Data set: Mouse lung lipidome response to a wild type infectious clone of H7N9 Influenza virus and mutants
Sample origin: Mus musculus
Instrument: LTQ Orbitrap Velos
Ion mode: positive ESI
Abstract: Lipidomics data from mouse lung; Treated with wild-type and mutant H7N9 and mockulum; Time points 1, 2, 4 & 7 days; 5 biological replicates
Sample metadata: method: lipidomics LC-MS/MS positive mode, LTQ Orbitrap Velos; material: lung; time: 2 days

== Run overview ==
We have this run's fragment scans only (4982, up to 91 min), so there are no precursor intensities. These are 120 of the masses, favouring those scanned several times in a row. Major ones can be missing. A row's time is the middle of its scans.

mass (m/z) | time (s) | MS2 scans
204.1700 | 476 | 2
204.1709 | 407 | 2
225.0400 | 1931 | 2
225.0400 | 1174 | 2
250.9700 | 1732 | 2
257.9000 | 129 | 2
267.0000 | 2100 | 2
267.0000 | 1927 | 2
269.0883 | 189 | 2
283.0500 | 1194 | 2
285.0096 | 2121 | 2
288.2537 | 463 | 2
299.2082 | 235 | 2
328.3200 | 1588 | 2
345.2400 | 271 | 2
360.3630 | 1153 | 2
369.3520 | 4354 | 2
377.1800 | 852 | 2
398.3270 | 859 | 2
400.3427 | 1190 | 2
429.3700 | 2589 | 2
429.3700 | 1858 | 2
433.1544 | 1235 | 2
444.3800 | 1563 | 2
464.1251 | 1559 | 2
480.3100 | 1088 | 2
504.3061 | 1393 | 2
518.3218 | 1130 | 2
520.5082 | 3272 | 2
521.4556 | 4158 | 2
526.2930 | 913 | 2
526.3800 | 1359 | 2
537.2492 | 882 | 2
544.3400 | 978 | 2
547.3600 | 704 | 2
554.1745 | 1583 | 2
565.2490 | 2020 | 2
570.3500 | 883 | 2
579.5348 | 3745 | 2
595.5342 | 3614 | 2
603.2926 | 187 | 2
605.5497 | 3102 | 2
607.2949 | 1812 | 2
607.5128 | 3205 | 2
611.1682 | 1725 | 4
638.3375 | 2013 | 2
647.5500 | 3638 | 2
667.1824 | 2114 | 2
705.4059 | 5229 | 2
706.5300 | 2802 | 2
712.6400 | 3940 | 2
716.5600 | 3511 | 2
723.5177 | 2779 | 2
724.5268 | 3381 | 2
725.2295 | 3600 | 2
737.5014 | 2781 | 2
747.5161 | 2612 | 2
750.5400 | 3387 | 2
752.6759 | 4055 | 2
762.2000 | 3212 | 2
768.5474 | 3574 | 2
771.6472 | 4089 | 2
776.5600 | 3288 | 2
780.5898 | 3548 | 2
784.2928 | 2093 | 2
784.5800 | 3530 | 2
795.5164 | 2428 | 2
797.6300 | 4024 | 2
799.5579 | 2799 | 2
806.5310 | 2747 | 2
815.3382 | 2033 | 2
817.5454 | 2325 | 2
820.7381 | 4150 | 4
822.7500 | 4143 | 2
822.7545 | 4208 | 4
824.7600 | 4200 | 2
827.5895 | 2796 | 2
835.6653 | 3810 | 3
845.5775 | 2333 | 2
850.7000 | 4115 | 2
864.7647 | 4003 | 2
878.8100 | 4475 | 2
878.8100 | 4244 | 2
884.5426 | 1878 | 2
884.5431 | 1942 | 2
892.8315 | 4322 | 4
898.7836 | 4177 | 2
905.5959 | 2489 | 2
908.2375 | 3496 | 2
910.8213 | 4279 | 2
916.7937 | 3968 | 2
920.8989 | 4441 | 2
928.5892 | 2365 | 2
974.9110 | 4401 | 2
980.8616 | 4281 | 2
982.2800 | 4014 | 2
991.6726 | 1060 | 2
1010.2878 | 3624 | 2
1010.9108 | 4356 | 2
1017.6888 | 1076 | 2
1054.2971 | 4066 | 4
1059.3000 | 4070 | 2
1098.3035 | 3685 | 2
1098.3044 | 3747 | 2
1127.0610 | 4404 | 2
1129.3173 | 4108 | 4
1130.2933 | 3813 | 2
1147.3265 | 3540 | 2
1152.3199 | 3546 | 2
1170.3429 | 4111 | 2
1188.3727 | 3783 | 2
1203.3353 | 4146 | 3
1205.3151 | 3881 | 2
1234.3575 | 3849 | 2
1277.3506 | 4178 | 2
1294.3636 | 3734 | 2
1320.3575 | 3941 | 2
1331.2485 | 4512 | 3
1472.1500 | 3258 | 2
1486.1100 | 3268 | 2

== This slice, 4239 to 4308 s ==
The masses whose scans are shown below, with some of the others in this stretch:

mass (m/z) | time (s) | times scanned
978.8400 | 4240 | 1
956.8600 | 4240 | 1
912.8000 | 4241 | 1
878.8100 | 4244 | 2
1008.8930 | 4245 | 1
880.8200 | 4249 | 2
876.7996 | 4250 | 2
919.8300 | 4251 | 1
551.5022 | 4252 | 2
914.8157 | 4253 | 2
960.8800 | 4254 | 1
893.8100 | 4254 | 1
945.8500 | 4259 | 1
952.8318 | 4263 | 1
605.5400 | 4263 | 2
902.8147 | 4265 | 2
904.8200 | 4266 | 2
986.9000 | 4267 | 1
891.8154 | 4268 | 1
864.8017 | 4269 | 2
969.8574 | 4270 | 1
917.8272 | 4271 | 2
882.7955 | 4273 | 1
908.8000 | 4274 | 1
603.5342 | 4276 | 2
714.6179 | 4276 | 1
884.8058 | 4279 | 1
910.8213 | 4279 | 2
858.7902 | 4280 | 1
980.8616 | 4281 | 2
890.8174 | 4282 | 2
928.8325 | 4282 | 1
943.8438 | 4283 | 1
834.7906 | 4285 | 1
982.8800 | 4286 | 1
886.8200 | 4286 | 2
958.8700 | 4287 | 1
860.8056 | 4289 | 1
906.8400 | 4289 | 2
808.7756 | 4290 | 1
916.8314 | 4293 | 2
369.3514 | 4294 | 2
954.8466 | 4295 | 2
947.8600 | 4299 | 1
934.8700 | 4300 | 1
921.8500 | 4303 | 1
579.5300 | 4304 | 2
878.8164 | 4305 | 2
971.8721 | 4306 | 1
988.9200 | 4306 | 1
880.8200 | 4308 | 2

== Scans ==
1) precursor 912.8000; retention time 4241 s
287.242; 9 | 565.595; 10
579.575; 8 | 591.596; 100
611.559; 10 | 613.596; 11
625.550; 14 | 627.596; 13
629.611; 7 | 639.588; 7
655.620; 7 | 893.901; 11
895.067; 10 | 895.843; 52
Best ion formula, uncertain: C58H106NO6+. Estimated probability 0.87. Likely class: Glycerolipids.

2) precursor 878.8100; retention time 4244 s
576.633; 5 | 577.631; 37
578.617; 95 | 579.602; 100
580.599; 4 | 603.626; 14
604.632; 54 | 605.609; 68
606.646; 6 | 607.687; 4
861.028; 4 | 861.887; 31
Best ion formula, uncertain: C55H106NO6+. The selected precursor is its M+2 isotope peak.

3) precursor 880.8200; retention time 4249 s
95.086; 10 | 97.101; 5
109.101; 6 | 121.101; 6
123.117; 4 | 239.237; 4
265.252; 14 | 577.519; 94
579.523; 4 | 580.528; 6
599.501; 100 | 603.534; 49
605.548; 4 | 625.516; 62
Fragments with one fitting formula: 121.101 C9H13+, 109.101 C8H13+, 95.086 C7H11+.

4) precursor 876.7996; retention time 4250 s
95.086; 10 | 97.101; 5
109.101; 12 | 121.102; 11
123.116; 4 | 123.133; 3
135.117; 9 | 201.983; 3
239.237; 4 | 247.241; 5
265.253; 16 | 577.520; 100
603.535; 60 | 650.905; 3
triacylglycerol; TG 52:2; C55H102O6; [M+NH4]+. Only the total of carbons and double bonds is known.

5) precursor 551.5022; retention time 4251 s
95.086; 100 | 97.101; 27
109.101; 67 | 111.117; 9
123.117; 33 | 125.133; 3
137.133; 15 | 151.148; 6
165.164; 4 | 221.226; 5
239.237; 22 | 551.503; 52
The ion is C35H67O4+. Estimated probability 1.00.

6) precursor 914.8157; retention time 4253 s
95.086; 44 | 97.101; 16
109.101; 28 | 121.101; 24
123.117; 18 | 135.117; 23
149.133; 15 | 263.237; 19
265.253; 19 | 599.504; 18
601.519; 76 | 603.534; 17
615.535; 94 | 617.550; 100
Lipid: TG 55:4 (C58H104O6, [M+NH4]+). Only the total of carbons and double bonds is known.

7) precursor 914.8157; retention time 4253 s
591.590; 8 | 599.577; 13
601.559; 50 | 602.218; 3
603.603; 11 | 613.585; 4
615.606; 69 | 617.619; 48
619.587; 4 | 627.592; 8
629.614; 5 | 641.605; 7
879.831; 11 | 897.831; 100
Best ion formula, uncertain: C58H108NO6+.

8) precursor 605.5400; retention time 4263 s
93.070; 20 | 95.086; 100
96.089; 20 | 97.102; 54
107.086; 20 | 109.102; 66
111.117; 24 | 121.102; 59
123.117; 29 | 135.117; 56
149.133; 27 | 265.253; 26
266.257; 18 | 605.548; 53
Ranked ion formulas (unconfirmed): C41H69N2O+, score 0.27. Fragments with one fitting formula: 135.117 C10H15+, 121.102 C9H13+, 109.102 C8H13+, 97.102 C7H13+, 95.086 C7H11+.

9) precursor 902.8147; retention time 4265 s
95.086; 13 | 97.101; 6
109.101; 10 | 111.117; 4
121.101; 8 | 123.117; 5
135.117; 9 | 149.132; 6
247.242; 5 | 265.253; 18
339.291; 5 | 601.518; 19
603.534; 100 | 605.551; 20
Lipid: TG 54:3 (C57H104O6, [M+NH4]+).

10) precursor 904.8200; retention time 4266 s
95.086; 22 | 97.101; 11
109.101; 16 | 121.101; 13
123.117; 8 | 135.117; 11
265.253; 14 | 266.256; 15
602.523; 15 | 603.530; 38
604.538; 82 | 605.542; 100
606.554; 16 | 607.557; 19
Best ion formula, uncertain: C57H108NO6+. The selected precursor is its M+2 isotope peak.

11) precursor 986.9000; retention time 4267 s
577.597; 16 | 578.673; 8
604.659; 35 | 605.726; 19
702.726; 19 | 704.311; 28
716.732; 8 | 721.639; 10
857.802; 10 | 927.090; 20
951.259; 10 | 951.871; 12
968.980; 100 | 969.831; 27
Best ion formula, uncertain: C63H118NO6+. The selected precursor is its M+2 isotope peak.

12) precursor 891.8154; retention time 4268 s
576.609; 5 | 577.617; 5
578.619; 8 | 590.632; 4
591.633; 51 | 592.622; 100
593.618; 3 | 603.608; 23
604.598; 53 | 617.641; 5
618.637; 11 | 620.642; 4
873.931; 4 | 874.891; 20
Best ion formula, uncertain: C56H108NO6+. The selected precursor is its M+1 isotope peak.

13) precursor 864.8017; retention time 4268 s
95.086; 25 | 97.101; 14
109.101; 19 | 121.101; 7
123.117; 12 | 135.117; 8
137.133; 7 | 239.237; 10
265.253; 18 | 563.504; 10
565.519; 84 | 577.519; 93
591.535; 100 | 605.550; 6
triacylglycerol; TG 51:1; C54H102O6; [M+NH4]+. Only the total of carbons and double bonds is known.

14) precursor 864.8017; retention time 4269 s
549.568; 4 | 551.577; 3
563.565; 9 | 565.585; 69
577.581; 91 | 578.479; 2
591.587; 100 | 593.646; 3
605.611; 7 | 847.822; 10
The ion is C54H106NO6+. A better scan would help confirm this.

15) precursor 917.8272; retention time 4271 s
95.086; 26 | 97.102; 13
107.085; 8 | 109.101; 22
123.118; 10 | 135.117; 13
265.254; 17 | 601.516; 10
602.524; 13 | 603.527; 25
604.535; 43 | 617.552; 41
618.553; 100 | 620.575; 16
Best ion formula, uncertain: C57H109N2O6+. This ion alone may not settle the call. Estimated probability 0.76.

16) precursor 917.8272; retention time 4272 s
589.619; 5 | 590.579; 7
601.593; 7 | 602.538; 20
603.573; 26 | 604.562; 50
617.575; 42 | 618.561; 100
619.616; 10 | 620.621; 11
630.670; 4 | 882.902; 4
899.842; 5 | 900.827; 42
Best ion formula, uncertain: C57H109N2O6+. This ion alone may not settle the call. Estimated probability 0.71.

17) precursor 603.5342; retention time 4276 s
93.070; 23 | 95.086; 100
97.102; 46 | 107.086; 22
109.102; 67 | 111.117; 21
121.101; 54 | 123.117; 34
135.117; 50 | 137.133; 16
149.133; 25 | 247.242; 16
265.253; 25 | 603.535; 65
The ion is C39H71O4+. Estimated probability 1.00.

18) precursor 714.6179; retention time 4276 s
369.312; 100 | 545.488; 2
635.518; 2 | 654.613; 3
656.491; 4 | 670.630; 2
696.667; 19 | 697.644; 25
Best ion formula, uncertain: C49H80NO2+. A better scan would help confirm this.

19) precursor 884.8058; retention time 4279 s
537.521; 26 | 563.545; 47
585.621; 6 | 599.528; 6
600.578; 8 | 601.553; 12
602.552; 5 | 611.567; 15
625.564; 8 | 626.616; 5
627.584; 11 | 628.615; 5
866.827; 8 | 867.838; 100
Best ion formula, uncertain: C57H106NO5+. A better scan would help confirm this.

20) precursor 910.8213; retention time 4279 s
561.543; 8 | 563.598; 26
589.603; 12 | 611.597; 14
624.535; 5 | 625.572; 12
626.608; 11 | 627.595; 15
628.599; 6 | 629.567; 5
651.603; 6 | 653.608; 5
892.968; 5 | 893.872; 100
Best ion formula, uncertain: C59H108NO5+. A better scan would help confirm this.

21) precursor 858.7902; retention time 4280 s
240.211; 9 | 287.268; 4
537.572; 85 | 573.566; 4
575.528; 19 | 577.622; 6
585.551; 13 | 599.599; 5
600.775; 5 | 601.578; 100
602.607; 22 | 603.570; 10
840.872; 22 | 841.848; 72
Best ion formula, uncertain: C55H104NO5+.

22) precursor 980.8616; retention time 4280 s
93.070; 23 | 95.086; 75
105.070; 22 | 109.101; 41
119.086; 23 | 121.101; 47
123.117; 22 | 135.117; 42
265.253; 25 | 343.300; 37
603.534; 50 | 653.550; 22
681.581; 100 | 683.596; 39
Lipid: TG 60:6 (C63H110O6, [M+NH4]+). Only the total of carbons and double bonds is known.

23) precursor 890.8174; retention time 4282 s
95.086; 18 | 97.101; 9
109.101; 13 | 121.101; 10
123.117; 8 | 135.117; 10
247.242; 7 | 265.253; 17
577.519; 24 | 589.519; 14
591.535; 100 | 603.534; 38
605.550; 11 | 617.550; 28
Level 3: TG 53:2 | C56H104O6 | [M+NH4]+.

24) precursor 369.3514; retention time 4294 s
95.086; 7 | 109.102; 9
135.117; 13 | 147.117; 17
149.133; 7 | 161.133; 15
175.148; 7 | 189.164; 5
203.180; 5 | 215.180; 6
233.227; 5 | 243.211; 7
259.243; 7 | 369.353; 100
The ion is C27H45+. Estimated probability 1.00.

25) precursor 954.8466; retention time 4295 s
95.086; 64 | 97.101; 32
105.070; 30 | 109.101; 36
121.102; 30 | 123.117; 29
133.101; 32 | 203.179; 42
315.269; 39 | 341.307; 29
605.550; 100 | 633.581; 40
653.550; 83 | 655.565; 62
triacylglycerol; TG 58:5; C61H108O6; [M+NH4]+. Only the total of carbons and double bonds is known.

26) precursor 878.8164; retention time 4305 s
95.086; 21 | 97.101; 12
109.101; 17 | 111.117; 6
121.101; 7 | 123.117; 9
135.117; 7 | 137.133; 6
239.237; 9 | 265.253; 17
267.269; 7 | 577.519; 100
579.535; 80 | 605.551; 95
Lipid: TG 52:1 (C55H104O6, [M+NH4]+). Sum composition; the individual chains are not resolved.

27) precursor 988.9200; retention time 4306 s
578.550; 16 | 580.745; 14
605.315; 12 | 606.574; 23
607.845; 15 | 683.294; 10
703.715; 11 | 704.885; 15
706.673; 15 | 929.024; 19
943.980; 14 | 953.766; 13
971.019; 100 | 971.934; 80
Best ion formula, uncertain: C63H120NO6+. The selected precursor is its M+2 isotope peak.

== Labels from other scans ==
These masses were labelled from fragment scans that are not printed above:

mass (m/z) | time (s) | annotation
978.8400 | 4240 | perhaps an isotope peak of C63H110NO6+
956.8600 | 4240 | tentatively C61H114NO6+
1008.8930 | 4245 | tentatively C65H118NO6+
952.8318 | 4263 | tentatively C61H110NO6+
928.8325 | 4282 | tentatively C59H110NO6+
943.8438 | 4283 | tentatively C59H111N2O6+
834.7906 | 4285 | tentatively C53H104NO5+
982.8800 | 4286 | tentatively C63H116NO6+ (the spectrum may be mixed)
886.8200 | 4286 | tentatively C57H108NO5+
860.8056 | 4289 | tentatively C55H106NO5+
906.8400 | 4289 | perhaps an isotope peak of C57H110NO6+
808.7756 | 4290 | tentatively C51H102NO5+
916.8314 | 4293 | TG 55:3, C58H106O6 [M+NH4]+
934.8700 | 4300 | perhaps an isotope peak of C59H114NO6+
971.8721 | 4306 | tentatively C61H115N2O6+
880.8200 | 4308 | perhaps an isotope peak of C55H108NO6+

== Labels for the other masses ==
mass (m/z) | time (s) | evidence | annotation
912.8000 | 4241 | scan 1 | tentatively C58H106NO6+
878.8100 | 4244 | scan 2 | perhaps an isotope peak of C55H106NO6+
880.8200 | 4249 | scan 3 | no label
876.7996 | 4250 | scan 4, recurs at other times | TG 52:2, C55H102O6 [M+NH4]+ (perhaps background, or a peak's tail)
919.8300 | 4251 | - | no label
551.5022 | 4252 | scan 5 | C35H67O4+
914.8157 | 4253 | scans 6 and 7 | TG 55:4, C58H104O6 [M+NH4]+
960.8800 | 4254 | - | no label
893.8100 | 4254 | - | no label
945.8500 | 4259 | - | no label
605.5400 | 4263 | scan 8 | no label
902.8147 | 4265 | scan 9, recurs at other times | TG 54:3, C57H104O6 [M+NH4]+ (perhaps background, or a peak's tail)
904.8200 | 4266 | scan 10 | perhaps an isotope peak of C57H108NO6+
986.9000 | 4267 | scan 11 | perhaps an isotope peak of C63H118NO6+
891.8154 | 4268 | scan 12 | perhaps an isotope peak of C56H108NO6+
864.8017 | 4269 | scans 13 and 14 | TG 51:1, C54H102O6 [M+NH4]+
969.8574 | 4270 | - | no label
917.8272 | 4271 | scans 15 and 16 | tentatively C57H109N2O6+
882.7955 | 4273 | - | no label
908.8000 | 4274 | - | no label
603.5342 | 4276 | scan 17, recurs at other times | C39H71O4+ (perhaps background, or a peak's tail)
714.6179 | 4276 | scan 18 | tentatively C49H80NO2+
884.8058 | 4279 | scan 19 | tentatively C57H106NO5+
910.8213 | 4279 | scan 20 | tentatively C59H108NO5+
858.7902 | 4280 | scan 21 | tentatively C55H104NO5+
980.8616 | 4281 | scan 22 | TG 60:6, C63H110O6 [M+NH4]+
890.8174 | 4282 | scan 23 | TG 53:2, C56H104O6 [M+NH4]+
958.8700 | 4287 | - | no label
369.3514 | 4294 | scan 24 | C27H45+
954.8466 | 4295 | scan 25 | TG 58:5, C61H108O6 [M+NH4]+
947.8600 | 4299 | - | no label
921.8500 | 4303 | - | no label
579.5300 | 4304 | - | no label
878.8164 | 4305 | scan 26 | TG 52:1, C55H104O6 [M+NH4]+
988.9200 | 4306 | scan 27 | perhaps an isotope peak of C63H120NO6+